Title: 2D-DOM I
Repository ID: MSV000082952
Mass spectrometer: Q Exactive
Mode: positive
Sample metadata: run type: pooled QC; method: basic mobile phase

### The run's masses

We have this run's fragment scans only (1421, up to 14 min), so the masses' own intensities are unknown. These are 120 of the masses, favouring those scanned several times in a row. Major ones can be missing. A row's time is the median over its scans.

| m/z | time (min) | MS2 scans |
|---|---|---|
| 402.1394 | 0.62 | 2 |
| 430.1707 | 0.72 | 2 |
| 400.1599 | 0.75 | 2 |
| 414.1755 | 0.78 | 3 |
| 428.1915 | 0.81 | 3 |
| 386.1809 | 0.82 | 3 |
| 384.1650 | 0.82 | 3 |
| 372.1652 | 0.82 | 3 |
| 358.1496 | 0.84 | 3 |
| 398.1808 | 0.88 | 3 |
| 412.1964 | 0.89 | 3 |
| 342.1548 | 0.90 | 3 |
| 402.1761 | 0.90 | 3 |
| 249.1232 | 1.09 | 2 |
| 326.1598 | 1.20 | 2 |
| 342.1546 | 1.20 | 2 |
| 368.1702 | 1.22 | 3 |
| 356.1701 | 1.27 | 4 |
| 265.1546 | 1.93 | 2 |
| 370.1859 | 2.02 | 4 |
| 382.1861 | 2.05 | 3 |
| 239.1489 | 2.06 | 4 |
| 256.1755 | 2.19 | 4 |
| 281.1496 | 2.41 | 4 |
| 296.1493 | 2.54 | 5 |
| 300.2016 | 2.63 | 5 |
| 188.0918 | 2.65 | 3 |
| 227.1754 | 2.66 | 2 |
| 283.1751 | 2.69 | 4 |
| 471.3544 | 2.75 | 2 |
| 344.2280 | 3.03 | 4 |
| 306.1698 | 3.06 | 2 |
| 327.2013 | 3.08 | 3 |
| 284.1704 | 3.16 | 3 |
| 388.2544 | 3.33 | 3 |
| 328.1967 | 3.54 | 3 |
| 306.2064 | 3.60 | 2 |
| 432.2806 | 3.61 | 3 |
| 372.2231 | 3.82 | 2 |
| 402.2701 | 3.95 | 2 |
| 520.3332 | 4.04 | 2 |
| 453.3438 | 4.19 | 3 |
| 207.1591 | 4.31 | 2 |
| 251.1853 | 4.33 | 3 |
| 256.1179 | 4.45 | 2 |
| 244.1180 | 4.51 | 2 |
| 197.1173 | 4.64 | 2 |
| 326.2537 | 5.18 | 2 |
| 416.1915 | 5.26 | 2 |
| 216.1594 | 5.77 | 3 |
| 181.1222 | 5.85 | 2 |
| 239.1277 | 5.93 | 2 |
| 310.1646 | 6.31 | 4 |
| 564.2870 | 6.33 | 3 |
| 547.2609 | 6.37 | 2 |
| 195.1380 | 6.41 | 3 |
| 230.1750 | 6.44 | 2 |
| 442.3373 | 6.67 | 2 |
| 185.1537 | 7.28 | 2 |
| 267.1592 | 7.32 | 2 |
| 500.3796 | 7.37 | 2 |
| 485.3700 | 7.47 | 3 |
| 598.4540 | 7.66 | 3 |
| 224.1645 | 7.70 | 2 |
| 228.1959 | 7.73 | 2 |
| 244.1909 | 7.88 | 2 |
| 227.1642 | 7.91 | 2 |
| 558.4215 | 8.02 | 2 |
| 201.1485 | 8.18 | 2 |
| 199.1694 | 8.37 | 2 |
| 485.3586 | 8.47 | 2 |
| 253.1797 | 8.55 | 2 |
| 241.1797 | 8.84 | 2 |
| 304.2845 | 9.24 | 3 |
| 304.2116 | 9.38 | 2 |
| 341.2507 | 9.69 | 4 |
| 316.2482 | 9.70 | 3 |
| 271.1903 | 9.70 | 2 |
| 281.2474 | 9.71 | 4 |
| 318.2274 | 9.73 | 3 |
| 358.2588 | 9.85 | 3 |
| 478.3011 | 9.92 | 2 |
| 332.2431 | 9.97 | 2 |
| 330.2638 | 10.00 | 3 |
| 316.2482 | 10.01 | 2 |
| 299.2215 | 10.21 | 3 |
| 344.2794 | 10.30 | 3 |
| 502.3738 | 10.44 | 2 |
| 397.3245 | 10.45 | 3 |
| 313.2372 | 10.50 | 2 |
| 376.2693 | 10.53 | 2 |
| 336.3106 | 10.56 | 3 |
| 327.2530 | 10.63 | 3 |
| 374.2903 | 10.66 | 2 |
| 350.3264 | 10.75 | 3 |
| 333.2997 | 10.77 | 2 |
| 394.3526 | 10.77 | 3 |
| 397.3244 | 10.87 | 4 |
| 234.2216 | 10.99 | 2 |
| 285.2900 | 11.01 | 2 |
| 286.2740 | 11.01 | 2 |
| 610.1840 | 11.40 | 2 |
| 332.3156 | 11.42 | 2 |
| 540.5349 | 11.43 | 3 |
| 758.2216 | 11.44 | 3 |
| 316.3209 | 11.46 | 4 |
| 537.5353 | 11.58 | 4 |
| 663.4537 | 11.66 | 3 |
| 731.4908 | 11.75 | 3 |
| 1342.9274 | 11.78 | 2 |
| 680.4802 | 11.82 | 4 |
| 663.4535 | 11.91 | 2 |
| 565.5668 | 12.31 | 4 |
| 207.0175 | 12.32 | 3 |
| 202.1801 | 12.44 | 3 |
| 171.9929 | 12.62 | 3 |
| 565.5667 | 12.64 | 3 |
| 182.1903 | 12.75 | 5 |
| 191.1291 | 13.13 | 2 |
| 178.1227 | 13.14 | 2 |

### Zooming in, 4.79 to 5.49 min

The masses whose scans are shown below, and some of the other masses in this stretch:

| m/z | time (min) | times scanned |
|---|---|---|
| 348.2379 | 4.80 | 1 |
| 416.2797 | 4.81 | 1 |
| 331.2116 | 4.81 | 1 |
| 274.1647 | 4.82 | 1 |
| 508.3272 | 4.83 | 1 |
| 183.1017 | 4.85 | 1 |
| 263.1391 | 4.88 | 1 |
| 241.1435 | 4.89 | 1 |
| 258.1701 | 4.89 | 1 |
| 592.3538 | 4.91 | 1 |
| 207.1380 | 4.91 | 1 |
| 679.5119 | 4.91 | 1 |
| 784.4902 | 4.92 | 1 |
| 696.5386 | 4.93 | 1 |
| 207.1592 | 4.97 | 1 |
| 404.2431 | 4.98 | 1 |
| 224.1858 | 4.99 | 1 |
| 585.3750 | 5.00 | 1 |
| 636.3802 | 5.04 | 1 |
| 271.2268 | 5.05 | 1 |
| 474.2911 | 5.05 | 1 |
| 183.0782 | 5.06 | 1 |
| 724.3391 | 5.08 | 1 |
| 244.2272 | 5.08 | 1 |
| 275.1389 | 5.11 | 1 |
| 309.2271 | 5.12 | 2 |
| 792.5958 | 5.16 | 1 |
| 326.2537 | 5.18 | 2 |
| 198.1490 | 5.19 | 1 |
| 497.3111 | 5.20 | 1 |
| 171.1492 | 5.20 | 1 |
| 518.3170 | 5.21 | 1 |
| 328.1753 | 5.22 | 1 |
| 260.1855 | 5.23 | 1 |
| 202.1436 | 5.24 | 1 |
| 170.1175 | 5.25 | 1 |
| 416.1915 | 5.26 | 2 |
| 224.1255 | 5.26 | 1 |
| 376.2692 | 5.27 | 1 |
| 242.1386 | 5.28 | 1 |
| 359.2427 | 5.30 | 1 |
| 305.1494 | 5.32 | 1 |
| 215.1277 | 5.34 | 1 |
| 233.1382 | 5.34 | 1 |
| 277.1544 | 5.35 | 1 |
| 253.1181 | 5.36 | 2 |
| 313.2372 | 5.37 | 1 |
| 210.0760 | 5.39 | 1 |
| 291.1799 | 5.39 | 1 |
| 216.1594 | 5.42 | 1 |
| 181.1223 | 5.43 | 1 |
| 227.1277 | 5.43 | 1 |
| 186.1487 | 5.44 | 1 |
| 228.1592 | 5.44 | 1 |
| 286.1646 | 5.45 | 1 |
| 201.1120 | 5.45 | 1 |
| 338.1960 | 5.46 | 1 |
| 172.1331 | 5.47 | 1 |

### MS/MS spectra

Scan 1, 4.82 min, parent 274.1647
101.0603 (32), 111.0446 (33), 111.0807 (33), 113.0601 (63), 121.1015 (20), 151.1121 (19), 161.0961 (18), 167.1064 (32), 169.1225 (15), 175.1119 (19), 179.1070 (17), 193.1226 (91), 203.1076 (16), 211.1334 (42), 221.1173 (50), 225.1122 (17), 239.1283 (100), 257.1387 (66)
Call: The ion is C13H24NO5+. (p = 1.00).
Fragment ions:
  101.0603: C5H9O2+
  111.0446: C6H7O2+
  111.0807: C7H11O+
  113.0601: C6H9O2+
  121.1015: C9H13+
  151.1121: C10H15O+
  161.0961: C11H13O+
  167.1064: C10H15O2+
  169.1225: C10H17O2+
  175.1119: C12H15O+
  179.1070: C11H15O2+
  193.1226: C12H17O2+
  203.1076: C13H15O2+
  211.1334: C12H19O3+ (CH5NO2 lost)
  221.1173: C13H17O3+ (2 H2O + NH3 lost)
  225.1122: C12H17O4+
  239.1283: C13H19O4+ (H2O + NH3 lost)
  257.1387: C13H21O5+ (NH3 lost)

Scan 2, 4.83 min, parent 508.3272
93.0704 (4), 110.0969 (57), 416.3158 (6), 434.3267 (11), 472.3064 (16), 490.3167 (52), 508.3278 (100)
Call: The ion is C28H46NO7+. (p = 1.00).
Fragment ions:
  93.0704: C7H9+
  110.0969: C7H12N+
  416.3158: C26H42NO3+ (C2H4O4 lost)
  434.3267: C26H44NO4+ (C2H2O3 lost)
  472.3064: C28H42NO5+ (2 H2O lost)
  490.3167: C28H44NO6+ (H2O lost)
  508.3278: C28H46NO7+ precursor

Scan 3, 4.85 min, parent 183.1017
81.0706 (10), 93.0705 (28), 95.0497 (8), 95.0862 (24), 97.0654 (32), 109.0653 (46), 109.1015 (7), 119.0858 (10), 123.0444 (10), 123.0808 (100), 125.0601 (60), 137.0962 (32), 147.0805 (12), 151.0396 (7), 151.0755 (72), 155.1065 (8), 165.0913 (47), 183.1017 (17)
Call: The ion is C10H15O3+. (p = 0.98).
Fragment ions:
  81.0706: C6H9+
  93.0705: C7H9+ (C3H6O3 lost)
  95.0497: C6H7O+ (C4H8O2 lost)
  95.0862: C7H11+ (C3H4O3 lost)
  97.0654: C6H9O+ (C4H6O2 lost)
  109.0653: C7H9O+ (C3H6O2 lost)
  109.1015: C8H13+ (C2H2O3 lost)
  119.0858: C9H11+ (CH2O2 + H2O lost)
  123.0444: C7H7O2+ (C3H8O lost)
  123.0808: C8H11O+ (C2H4O2 lost)
  125.0601: C7H9O2+ (C3H6O lost)
  137.0962: C9H13O+ (CH2O2 lost)
  147.0805: C10H11O+ (2 H2O lost)
  151.0755: C9H11O2+ (CH4O lost)
  155.1065: C9H15O2+ (CO lost)
  165.0913: C10H13O2+ (H2O lost)
  183.1017: C10H15O3+ precursor

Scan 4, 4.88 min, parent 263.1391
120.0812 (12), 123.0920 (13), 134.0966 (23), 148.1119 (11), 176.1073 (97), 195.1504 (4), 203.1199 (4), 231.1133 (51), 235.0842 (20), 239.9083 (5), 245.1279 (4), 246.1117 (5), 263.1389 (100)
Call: The ion is C14H19N2O3+. (p = 0.99).
Fragment ions:
  120.0812: C8H10N+
  123.0920: C7H11N2+
  134.0966: C9H12N+
  148.1119: C10H14N+
  176.1073: C11H14NO+ (C3H5NO2 lost)
  231.1133: C13H15N2O2+ (CH4O lost)
  263.1389: C14H19N2O3+ precursor

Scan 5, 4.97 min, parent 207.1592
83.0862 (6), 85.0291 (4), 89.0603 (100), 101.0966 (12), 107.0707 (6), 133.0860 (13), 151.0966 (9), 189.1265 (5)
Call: C10H22O4, seen as [M+H]+; assigned to Triethylene glycol monobutyl ether, CCCCOCCOCCOCCO. (p = 0.95).
Fragment ions:
  83.0862: C6H11+
  85.0291: C4H5O2+
  89.0603: C4H9O2+ (piece *CCOCCO)
  101.0966: C6H13O+ (piece *CCOCCCC)
  107.0707: C4H11O3+ (piece *OCCOCCO)
  133.0860: C6H13O3+ (piece *CCOCCOCCO)
  151.0966: C6H15O4+ (piece *OCCOCCOCCO)
Candidates for C10H22O4 [M+H]+, with the chance of each:
  Triethylene glycol monobutyl ether, CCCCOCCOCCOCCO (0.95)
  not listed (0.05)

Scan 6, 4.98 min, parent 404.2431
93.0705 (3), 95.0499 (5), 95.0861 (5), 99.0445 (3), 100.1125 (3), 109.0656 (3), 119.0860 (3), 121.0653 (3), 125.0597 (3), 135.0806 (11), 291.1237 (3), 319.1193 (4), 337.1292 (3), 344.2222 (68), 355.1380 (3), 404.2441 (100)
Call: Ion C23H34NO5+, likely [M+H]+ of C23H33NO5; structure open. (p = 0.89).
Fragment ions:
  93.0705: C7H9+
  95.0499: C6H7O+
  95.0861: C7H11+
  99.0445: C5H7O2+
  100.1125: C6H14N+
  109.0656: C7H9O+
  119.0860: C9H11+
  121.0653: C8H9O+
  125.0597: C7H9O2+
  135.0806: C9H11O+
  291.1237: C16H19O5+
  344.2222: C21H30NO3+ (C2H4O2 lost)
  404.2441: C23H34NO5+ precursor

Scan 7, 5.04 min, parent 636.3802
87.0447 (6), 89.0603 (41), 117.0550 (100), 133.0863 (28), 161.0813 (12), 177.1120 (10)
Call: [M+NH4]+ of C27H54O15, probably COC(=O)COCCOCCOCCOCCOCCOCCOCCOCCOCCOCCOCCOCCO. (p = 0.73).
Fragment ions:
  87.0447: C4H7O2+
  89.0603: C4H9O2+ (piece *CCOCCO)
  117.0550: C5H9O3+
  133.0863: C6H13O3+ (piece *CCOCCOCCO)
  161.0813: C7H13O4+
  177.1120: C8H17O4+ (piece *CCOCCOCCOCCO)
Candidates for C27H54O15 [M+NH4]+, with the chance of each:
  COC(=O)COCCOCCOCCOCCOCCOCCOCCOCCOCCOCCOCCOCCO (0.73)
  O=C(O)CCOCCOCCOCCOCCOCCOCCOCCOCCOCCOCCOCCOCCO (0.06)
  not listed (0.21)

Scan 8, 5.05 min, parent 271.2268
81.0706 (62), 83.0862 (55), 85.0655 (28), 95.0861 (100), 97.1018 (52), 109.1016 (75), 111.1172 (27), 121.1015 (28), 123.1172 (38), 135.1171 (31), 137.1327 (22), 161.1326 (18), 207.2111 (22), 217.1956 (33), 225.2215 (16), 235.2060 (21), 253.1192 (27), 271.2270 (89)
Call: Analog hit: 12-Hydroxy lauric acid | O=C(O)CCCCCCCCCCCO | [M+H]+ | delta +54.0470 | +C4H6. Ion C16H31O3+, neutral C16H30O3. Treat the relationship as a lead only.
Fragment ions:
  81.0706: C6H9+
  83.0862: C6H11+
  85.0655: C5H9O+
  95.0861: C7H11+
  97.1018: C7H13+
  109.1016: C8H13+
  111.1172: C8H15+
  121.1015: C9H13+
  123.1172: C9H15+
  135.1171: C10H15+
  137.1327: C10H17+
  217.1956: C16H25+ (3 H2O lost)
  235.2060: C16H27O+ (2 H2O lost)
  271.2270: C16H31O3+ precursor

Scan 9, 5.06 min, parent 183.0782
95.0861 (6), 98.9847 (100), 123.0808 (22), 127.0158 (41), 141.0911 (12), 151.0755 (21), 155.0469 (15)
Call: Tentatively Triethyl phosphate, CCOP(=O)(OCC)OCC (C6H15O4P, [M+H]+). The call may need more than this one scan. (p = 0.61).
Fragment ions:
  98.9847: H4O4P+ (C6H12 lost)
  127.0158: C2H8O4P+ (C4H8 lost)
  155.0469: C4H12O4P+ (C2H4 lost)
Candidates for C6H15O4P [M+H]+, with the chance of each:
  Triethyl phosphate, CCOP(=O)(OCC)OCC (0.61)
  not listed (0.39)

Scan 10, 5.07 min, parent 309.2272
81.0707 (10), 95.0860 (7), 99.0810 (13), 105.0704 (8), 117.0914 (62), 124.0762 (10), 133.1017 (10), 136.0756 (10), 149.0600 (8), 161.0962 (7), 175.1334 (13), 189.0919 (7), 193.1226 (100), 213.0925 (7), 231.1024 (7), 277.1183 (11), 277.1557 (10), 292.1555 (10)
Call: Tentative composition C15H33O6+. (p = 0.58).
Fragment ions:
  81.0707: C6H9+
  95.0860: C7H11+
  99.0810: C6H11O+
  105.0704: C8H9+
  117.0914: C6H13O2+
  133.1017: C10H13+
  161.0962: C11H13O+
  175.1334: C9H19O3+
  193.1226: C12H17O2+
Candidates for C15H32O6 [M+H]+, with the chance of each:
  PPG (5), CC(O)COC(C)COC(C)COC(C)COC(C)CO (0.13)
  CC(O)COC(C)COCC(C)OCC(C)OCC(C)O (0.05)
  CC(O)COCC(C)OC(C)COCC(C)OC(C)CO (0.04)
  not listed (0.78)

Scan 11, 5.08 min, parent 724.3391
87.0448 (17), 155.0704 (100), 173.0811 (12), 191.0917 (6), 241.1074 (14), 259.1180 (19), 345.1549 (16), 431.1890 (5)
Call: Ion C32H54NO17+, likely [M+NH4]+ of C32H50O17; structure open. (p = 1.00).
Fragment ions:
  87.0448: C4H7O2+
  155.0704: C8H11O3+
  173.0811: C8H13O4+
  191.0917: C8H15O5+
  241.1074: C12H17O5+
  259.1180: C12H19O6+
  345.1549: C16H25O8+
Candidates for C32H50O17 [M+NH4]+, with the chance of each:
  CC(O)CC(=O)OC(C)CC(=O)OC(C)CC(=O)OC(C)CC(=O)OC(C)CC(=O)OC(C)CC(=O)OC(C)CC(=O)OC(C)CC(=O)O (in silico) (0.24)
  not listed (0.76)

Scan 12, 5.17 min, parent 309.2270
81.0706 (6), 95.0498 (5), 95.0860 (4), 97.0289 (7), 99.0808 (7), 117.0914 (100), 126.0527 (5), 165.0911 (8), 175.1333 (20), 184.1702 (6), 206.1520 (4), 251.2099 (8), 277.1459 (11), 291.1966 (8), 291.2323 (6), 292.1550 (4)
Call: Ion C15H33O6+, likely [M+H]+ of C15H32O6; structure open. (p = 0.94).
Fragment ions:
  81.0706: C6H9+
  95.0498: C6H7O+
  95.0860: C7H11+
  97.0289: C5H5O2+
  99.0808: C6H11O+
  117.0914: C6H13O2+
  165.0911: C10H13O2+
  175.1333: C9H19O3+
Candidates for C15H32O6 [M+H]+, with the chance of each:
  OCCCOCCCOCCCOCCCOCCCO (0.09)
  PPG (5), CC(O)COC(C)COC(C)COC(C)COC(C)CO (0.05)
  not listed (0.86)

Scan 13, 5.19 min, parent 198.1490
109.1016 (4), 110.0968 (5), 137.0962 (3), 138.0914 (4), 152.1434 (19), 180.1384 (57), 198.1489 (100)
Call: The ion is C11H20NO2+. (p = 1.00).
Fragment ions:
  109.1016: C8H13+ (C3H7NO2 lost)
  110.0968: C7H12N+ (C4H8O2 lost)
  137.0962: C9H13O+ (C2H7NO lost)
  138.0914: C8H12NO+ (C3H8O lost)
  152.1434: C10H18N+ (CH2O2 lost)
  180.1384: C11H18NO+ (H2O lost)
  198.1489: C11H20NO2+ precursor

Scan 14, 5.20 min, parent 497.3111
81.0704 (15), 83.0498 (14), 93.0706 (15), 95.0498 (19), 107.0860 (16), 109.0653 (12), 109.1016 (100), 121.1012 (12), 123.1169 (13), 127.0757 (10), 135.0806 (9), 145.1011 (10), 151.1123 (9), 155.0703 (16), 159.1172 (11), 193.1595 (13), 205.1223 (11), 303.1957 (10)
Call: Ion C27H45O8+, likely [M+H]+ of C27H44O8; structure open. (p = 0.83).
Fragment ions:
  81.0704: C6H9+
  83.0498: C5H7O+
  93.0706: C7H9+
  95.0498: C6H7O+
  107.0860: C8H11+
  109.0653: C7H9O+
  109.1016: C8H13+
  121.1012: C9H13+
  123.1169: C9H15+
  127.0757: C7H11O2+
  135.0806: C9H11O+
  145.1011: C11H13+
  151.1123: C10H15O+
  155.0703: C8H11O3+
  159.1172: C12H15+
  193.1595: C13H21O+
  205.1223: C13H17O2+
  303.1957: C19H27O3+

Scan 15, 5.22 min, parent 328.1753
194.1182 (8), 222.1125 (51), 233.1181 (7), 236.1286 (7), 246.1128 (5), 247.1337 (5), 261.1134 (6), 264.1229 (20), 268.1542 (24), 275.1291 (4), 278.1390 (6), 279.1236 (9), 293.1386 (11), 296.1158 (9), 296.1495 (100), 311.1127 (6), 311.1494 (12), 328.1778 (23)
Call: The ion is C16H26NO6+. (p = 1.00).
Fragment ions:
  194.1182: C11H16NO2+
  222.1125: C12H16NO3+
  233.1181: C14H17O3+
  236.1286: C13H18NO3+ (C3H8O3 lost)
  246.1128: C14H16NO3+
  247.1337: C15H19O3+
  261.1134: C15H17O4+
  264.1229: C14H18NO4+
  268.1542: C14H22NO4+ (C2H4O2 lost)
  275.1291: C16H19O4+ (2 H2O + NH3 lost)
  278.1390: C15H20NO4+
  279.1236: C15H19O5+
  293.1386: C16H21O5+ (H2O + NH3 lost)
  296.1495: C15H22NO5+ (CH4O lost)
  311.1494: C16H23O6+ (NH3 lost)
  328.1778: C16H26NO6+ precursor

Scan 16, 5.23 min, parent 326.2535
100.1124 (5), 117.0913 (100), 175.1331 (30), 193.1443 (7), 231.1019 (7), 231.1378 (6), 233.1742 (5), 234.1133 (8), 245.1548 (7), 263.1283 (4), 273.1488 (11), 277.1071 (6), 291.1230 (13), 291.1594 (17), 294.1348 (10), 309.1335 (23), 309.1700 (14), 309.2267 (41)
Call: Comes out with scan 12, and together they fit one molecule, C15H32O6, as [M+H]+ there and [M+NH4]+ here. The ion is then C15H36NO6+.
Fragment ions:
  117.0913: C6H13O2+
  175.1331: C9H19O3+
  193.1443: C9H21O4+

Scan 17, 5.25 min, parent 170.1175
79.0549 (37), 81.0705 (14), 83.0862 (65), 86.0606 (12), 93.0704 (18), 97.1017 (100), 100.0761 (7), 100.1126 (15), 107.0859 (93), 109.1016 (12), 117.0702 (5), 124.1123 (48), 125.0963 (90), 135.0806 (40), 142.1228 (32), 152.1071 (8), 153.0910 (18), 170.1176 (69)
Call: The ion is C9H16NO2+. May be an in-source fragment. (p = 1.00).
Fragment ions:
  79.0549: C6H7+ (C3H9NO2 lost)
  81.0705: C6H9+ (C3H7NO2 lost)
  83.0862: C6H11+ (C3H5NO2 lost)
  86.0606: C4H8NO+ (C5H8O lost)
  93.0704: C7H9+ (C2H7NO2 lost)
  97.1017: C7H13+ (C2H3NO2 lost)
  100.0761: C5H10NO+ (C4H6O lost)
  100.1126: C6H14N+ (C3H2O2 lost)
  107.0859: C8H11+ (CH5NO2 lost)
  109.1016: C8H13+ (CH3NO2 lost)
  117.0702: C9H9+ (2 H2O + NH3 lost)
  124.1123: C8H14N+ (CH2O2 lost)
  125.0963: C8H13O+ (CH3NO lost)
  135.0806: C9H11O+ (H2O + NH3 lost)
  142.1228: C8H16NO+ (CO lost)
  152.1071: C9H14NO+ (H2O lost)
  153.0910: C9H13O2+ (NH3 lost)
  170.1176: C9H16NO2+ precursor

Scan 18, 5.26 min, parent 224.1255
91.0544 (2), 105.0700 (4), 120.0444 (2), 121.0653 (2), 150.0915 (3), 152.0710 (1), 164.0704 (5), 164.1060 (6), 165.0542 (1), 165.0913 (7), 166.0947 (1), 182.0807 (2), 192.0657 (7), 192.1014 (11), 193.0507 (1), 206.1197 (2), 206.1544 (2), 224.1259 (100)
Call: The ion is C10H19NNaO3+. This ion alone may not settle the call.

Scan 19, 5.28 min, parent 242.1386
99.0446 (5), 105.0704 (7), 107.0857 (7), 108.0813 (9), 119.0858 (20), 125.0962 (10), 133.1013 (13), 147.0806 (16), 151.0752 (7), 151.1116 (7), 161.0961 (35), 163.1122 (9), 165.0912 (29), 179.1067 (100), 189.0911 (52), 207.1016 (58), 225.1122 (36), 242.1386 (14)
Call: The ion is C12H20NO4+. (p = 1.00).
Fragment ions:
  99.0446: C5H7O2+
  105.0704: C8H9+
  107.0857: C8H11+
  119.0858: C9H11+
  125.0962: C8H13O+
  133.1013: C10H13+
  147.0806: C10H11O+
  151.0752: C9H11O2+ (C3H9NO2 lost)
  151.1116: C10H15O+ (C2H5NO3 lost)
  161.0961: C11H13O+
  163.1122: C11H15O+ (CH5NO3 lost)
  165.0912: C10H13O2+ (C2H7NO2 lost)
  179.1067: C11H15O2+ (CH5NO2 lost)
  189.0911: C12H13O2+ (2 H2O + NH3 lost)
  207.1016: C12H15O3+ (H2O + NH3 lost)
  225.1122: C12H17O4+ (NH3 lost)
  242.1386: C12H20NO4+ precursor

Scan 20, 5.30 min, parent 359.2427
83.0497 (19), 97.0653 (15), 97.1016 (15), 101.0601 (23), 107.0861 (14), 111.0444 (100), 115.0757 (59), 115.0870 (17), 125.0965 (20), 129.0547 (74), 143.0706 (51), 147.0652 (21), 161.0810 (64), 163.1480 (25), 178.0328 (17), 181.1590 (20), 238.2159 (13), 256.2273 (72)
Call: Ion C19H35O6+, likely [M+H]+ of C19H34O6; structure open. (p = 0.93).
Fragment ions:
  83.0497: C5H7O+
  97.0653: C6H9O+
  97.1016: C7H13+
  101.0601: C5H9O2+
  107.0861: C8H11+
  111.0444: C6H7O2+
  115.0757: C6H11O2+
  125.0965: C8H13O+
  129.0547: C6H9O3+
  143.0706: C7H11O3+
  147.0652: C6H11O4+
  161.0810: C7H13O4+
  163.1480: C12H19+
  181.1590: C12H21O+

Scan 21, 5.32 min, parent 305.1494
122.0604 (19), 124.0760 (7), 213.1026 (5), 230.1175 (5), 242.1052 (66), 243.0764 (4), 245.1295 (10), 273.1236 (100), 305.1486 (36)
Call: Tentative composition C16H21N2O4+. (p = 0.66).
Fragment ions:
  122.0604: C7H8NO+
  124.0760: C7H10NO+
  213.1026: C13H13N2O+ (C3H8O3 lost)
  230.1175: C14H16NO2+ (C2H5NO2 lost)
  242.1052: C14H14N2O2+•
  243.0764: C13H11N2O3+
  245.1295: C14H17N2O2+ (C2H4O2 lost)
  273.1236: C15H17N2O3+ (CH4O lost)
  305.1486: C16H21N2O4+ precursor

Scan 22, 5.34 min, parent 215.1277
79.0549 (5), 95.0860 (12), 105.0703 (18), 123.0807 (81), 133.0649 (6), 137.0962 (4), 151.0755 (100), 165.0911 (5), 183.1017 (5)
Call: Ion C11H19O4+, likely [M+H]+ of C11H18O4; structure open. (p = 0.94).
Fragment ions:
  79.0549: C6H7+
  95.0860: C7H11+
  105.0703: C8H9+
  123.0807: C8H11O+ (C3H8O3 lost)
  133.0649: C9H9O+
  137.0962: C9H13O+ (C2H6O3 lost)
  151.0755: C9H11O2+
  165.0911: C10H13O2+
  183.1017: C10H15O3+ (CH4O lost)
Candidates for C11H18O4 [M+H]+, with the chance of each:
  COC(=O)CCC=CCCCC(=O)OC (in silico) (0.11)
  dimethyl 2-(4-methylpent-4-enyl)propanedioate, C=C(C)CCCC(C(=O)OC)C(=O)OC (0.09)
  dimethyl (Z)-3-methyloct-2-enedioate, COC(=O)C=C(C)CCCCC(=O)OC (0.04)
  not listed (0.76)

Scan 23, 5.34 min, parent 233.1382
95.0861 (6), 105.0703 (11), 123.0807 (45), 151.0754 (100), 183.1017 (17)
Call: Ion C11H21O5+, likely [M+H]+ of C11H20O5; structure open. (p = 0.98).
Fragment ions:
  95.0861: C7H11+
  105.0703: C8H9+
  123.0807: C8H11O+
  151.0754: C9H11O2+
  183.1017: C10H15O3+

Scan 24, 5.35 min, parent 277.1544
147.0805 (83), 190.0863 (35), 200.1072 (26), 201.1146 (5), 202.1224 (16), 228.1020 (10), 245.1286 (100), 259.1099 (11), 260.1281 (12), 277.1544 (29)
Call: The ion is C15H21N2O3+. (p = 0.92).
Fragment ions:
  147.0805: C10H11O+
  190.0863: C11H12NO2+ (C4H9NO lost)
  200.1072: C13H14NO+ (C2H7NO2 lost)
  202.1224: C13H16NO+ (C2H5NO2 lost)
  228.1020: C14H14NO2+
  245.1286: C14H17N2O2+ (CH4O lost)
  260.1281: C15H18NO3+ (NH3 lost)
  277.1544: C15H21N2O3+ precursor

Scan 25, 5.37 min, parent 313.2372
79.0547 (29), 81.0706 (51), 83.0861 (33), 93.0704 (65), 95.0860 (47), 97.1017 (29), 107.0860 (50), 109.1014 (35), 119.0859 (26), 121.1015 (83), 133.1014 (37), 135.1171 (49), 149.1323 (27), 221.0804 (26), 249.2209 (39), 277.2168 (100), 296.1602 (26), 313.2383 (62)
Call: The ion is C18H33O4+. (p = 1.00).
Fragment ions:
  79.0547: C6H7+
  81.0706: C6H9+
  83.0861: C6H11+
  93.0704: C7H9+
  95.0860: C7H11+
  97.1017: C7H13+
  107.0860: C8H11+
  109.1014: C8H13+
  119.0859: C9H11+
  121.1015: C9H13+
  133.1014: C10H13+
  135.1171: C10H15+
  149.1323: C11H17+
  277.2168: C18H29O2+ (2 H2O lost)
  313.2383: C18H33O4+ precursor

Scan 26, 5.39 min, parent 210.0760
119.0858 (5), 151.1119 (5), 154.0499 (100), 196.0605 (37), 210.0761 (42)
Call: The ion is C10H12NO4+. (p = 1.00).
Fragment ions:
  119.0858: C9H11+ (CHNO4 lost)
  154.0499: C7H8NO3+ (C3H4O lost)
  196.0605: C9H10NO4+ (CH2 lost)
  210.0761: C10H12NO4+ precursor

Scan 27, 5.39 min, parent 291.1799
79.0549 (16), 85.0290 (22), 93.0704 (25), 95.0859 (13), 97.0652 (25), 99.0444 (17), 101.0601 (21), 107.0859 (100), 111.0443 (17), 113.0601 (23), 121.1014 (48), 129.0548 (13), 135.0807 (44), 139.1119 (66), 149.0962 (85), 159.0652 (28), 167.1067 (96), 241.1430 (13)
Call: Ion C14H27O6+, likely [M+H]+ of C14H26O6; structure open. (p = 0.87).
Fragment ions:
  79.0549: C6H7+
  85.0290: C4H5O2+
  93.0704: C7H9+
  95.0859: C7H11+
  97.0652: C6H9O+
  99.0444: C5H7O2+
  101.0601: C5H9O2+
  107.0859: C8H11+
  111.0443: C6H7O2+
  113.0601: C6H9O2+
  121.1014: C9H13+
  129.0548: C6H9O3+
  135.0807: C9H11O+
  139.1119: C9H15O+
  149.0962: C10H13O+
  159.0652: C7H11O4+

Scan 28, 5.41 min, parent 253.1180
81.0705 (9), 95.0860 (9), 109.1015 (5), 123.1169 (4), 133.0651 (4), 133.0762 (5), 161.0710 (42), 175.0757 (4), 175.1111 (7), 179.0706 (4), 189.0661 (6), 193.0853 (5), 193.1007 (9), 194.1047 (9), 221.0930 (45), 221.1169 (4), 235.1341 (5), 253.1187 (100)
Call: Ion C12H17N2O4+, likely [M+H]+ of C12H16N2O4; structure open. (p = 0.92).
Fragment ions:
  81.0705: C6H9+
  95.0860: C7H11+
  109.1015: C8H13+
  123.1169: C9H15+
  133.0651: C9H9O+
  133.0762: C8H9N2+
  161.0710: C9H9N2O+ (C3H8O3 lost)
  175.0757: C11H11O2+ (CH6N2O2 lost)
  179.0706: C10H11O3+ (C2H6N2O lost)
  189.0661: C10H9N2O2+
  194.1047: C10H14N2O2+•
  221.0930: C11H13N2O3+ (CH4O lost)
  253.1187: C12H17N2O4+ precursor

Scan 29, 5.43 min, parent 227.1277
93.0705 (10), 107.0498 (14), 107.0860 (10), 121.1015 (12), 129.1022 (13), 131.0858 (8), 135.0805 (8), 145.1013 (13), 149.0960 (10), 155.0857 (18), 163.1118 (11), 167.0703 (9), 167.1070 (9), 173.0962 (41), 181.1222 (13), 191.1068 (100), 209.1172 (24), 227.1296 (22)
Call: Best formula C12H18O4 as [M+H]+; not identified further.
Fragment ions:
  93.0705: C7H9+
  107.0498: C7H7O+
  107.0860: C8H11+
  121.1015: C9H13+
  131.0858: C10H11+
  135.0805: C9H11O+ (C3H8O3 lost)
  145.1013: C11H13+
  149.0960: C10H13O+ (C2H6O3 lost)
  155.0857: C12H11+
  163.1118: C11H15O+ (CH2O2 + H2O lost)
  167.0703: C9H11O3+ (C3H8O lost)
  167.1070: C10H15O2+ (C2H4O2 lost)
  173.0962: C12H13O+ (3 H2O lost)
  181.1222: C11H17O2+ (CH2O2 lost)
  191.1068: C12H15O2+ (2 H2O lost)
  209.1172: C12H17O3+ (H2O lost)
  227.1296: C12H19O4+ precursor

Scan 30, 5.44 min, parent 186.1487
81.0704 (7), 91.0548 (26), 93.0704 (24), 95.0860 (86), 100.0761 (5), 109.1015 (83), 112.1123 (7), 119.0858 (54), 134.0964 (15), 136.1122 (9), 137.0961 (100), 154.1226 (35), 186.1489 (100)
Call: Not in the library, but it fragments like gabapentin (NCC1(CC(=O)O)CCCCC1) offset by +14.0157 = +CH2. Likely C10H19NO2, observed as [M+H]+. The link is tentative.
Fragment ions:
  81.0704: C6H9+
  91.0548: C7H7+
  93.0704: C7H9+
  95.0860: C7H11+ (C3H9NO2 lost)
  109.1015: C8H13+ (C2H7NO2 lost)
  112.1123: C7H14N+ (C3H6O2 lost)
  119.0858: C9H11+
  136.1122: C9H14N+
  137.0961: C9H13O+
  154.1226: C9H16NO+ (CH4O lost)
  186.1489: C10H20NO2+ precursor

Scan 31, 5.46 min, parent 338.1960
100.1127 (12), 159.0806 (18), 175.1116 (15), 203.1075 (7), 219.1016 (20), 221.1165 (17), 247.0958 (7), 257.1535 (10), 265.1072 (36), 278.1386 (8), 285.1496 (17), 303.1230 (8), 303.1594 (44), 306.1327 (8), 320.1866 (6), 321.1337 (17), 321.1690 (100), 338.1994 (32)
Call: Ion C18H28NO5+, likely [M+NH4]+ of C18H24O5; structure open. (p = 0.95).
Fragment ions:
  159.0806: C11H11O+
  175.1116: C12H15O+
  203.1075: C13H15O2+
  219.1016: C13H15O3+
  257.1535: C17H21O2+
  265.1072: C14H17O5+ (C4H11N lost)
  278.1386: C15H20NO4+ (C3H8O lost)
  285.1496: C18H21O3+ (2 H2O + NH3 lost)
  303.1594: C18H23O4+ (H2O + NH3 lost)
  320.1866: C18H26NO4+ (H2O lost)
  338.1994: C18H28NO5+ precursor

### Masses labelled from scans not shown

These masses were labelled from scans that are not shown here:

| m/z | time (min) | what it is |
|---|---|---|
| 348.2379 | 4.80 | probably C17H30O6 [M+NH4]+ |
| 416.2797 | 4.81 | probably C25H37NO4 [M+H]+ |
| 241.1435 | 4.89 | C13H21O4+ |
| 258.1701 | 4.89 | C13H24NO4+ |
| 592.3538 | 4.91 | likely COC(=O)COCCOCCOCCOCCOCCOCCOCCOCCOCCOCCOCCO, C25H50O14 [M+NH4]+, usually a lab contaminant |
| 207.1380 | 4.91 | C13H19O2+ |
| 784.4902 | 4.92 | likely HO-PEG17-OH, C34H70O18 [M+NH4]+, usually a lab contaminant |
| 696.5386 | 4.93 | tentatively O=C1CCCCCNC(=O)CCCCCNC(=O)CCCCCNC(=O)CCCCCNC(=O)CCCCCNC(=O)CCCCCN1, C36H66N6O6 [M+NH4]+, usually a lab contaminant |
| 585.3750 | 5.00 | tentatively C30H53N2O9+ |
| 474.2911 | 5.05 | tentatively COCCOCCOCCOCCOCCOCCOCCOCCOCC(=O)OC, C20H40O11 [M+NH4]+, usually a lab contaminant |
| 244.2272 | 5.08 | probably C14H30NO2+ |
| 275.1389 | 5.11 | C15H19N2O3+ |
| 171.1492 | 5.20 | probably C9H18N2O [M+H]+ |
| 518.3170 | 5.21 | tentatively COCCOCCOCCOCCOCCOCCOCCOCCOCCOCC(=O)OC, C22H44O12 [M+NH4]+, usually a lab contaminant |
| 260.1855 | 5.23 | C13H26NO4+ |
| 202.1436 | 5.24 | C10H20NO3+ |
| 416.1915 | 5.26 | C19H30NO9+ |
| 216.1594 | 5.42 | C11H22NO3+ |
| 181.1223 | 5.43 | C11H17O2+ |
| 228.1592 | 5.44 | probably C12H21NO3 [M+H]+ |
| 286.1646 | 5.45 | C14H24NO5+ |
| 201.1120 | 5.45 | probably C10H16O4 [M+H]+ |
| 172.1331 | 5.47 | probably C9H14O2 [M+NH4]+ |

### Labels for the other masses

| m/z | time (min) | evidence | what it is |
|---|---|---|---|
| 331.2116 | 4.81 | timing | probably [M+H]+ of the molecule that gives 348.2379 (C17H30O6) |
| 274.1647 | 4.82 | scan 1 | C13H24NO5+ |
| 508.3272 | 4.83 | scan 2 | C28H46NO7+ |
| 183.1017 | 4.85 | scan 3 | C10H15O3+ |
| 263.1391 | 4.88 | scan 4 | C14H19N2O3+ |
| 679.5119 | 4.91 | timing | probably [M+H]+ of the molecule that gives 696.5386 (C36H66N6O6), usually a lab contaminant |
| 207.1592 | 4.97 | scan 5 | Triethylene glycol monobutyl ether, C10H22O4 [M+H]+, usually a lab contaminant |
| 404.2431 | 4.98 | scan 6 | probably C23H33NO5 [M+H]+ |
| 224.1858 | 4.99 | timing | probably [M+NH4]+ of the molecule that gives 207.1592 (Triethylene glycol monobutyl ether), usually a lab contaminant |
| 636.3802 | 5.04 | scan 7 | likely COC(=O)COCCOCCOCCOCCOCCOCCOCCOCCOCCOCCOCCOCCO, C27H54O15 [M+NH4]+, usually a lab contaminant |
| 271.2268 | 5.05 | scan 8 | probably C16H30O3 [M+H]+ |
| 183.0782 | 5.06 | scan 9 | tentatively Triethyl phosphate, C6H15O4P [M+H]+, usually a lab contaminant |
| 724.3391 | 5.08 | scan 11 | probably C32H50O17 [M+NH4]+ |
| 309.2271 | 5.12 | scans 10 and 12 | probably C15H32O6 [M+H]+ |
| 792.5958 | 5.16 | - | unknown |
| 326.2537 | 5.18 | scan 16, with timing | probably [M+NH4]+ of the molecule that gives 309.2271 (C15H32O6) |
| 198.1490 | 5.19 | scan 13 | C11H20NO2+ |
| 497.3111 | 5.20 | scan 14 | probably C27H44O8 [M+H]+ |
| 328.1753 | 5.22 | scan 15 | C16H26NO6+ |
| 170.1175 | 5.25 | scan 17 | C9H16NO2+ |
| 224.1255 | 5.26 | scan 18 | probably C10H19NNaO3+ |
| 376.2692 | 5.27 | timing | probably [M+NH4]+ of the molecule that gives 359.2427 (C19H34O6) |
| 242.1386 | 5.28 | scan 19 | C12H20NO4+ |
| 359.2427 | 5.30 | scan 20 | probably C19H34O6 [M+H]+ |
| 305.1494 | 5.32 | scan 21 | tentatively C16H21N2O4+ |
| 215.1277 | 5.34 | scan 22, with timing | probably [M+H-H2O]+ of the molecule that gives 233.1382 (C11H20O5) |
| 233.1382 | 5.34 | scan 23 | probably C11H20O5 [M+H]+ |
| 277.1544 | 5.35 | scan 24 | C15H21N2O3+ |
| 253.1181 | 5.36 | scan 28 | probably C12H16N2O4 [M+H]+ |
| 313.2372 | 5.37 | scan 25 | C18H33O4+ |
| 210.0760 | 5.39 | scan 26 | C10H12NO4+ |
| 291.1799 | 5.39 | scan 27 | probably C14H26O6 [M+H]+ |
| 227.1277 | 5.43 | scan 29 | probably C12H18O4 [M+H]+ |
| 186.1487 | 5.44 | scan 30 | probably C10H19NO2 [M+H]+ |
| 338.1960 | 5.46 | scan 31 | probably C18H24O5 [M+NH4]+ |

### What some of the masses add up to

- At 4.80 min, 2 masses probably come from one molecule, C17H30O6: 348.2379 [M+NH4]+ and 331.2116 [M+H]+.
- At 4.93 min, 2 masses probably come from one molecule, tentatively O=C1CCCCCNC(=O)CCCCCNC(=O)CCCCCNC(=O)CCCCCNC(=O)CCCCCNC(=O)CCCCCN1 (C36H66N6O6), usually a lab contaminant: 696.5386 [M+NH4]+ and 679.5119 [M+H]+.
- At 4.97 min, 2 masses probably come from one molecule, Triethylene glycol monobutyl ether (C10H22O4), usually a lab contaminant: 207.1592 [M+H]+ and 224.1858 [M+NH4]+.
- At 5.12 min, 2 masses probably come from one molecule, C15H32O6: 309.2271 [M+H]+ and 326.2537 [M+NH4]+.
- At 5.30 min, 2 masses probably come from one molecule, C19H34O6: 359.2427 [M+H]+ and 376.2692 [M+NH4]+.
- At 5.34 min, 2 masses probably come from one molecule, C11H20O5: 233.1382 [M+H]+ and 215.1277 [M+H-H2O]+.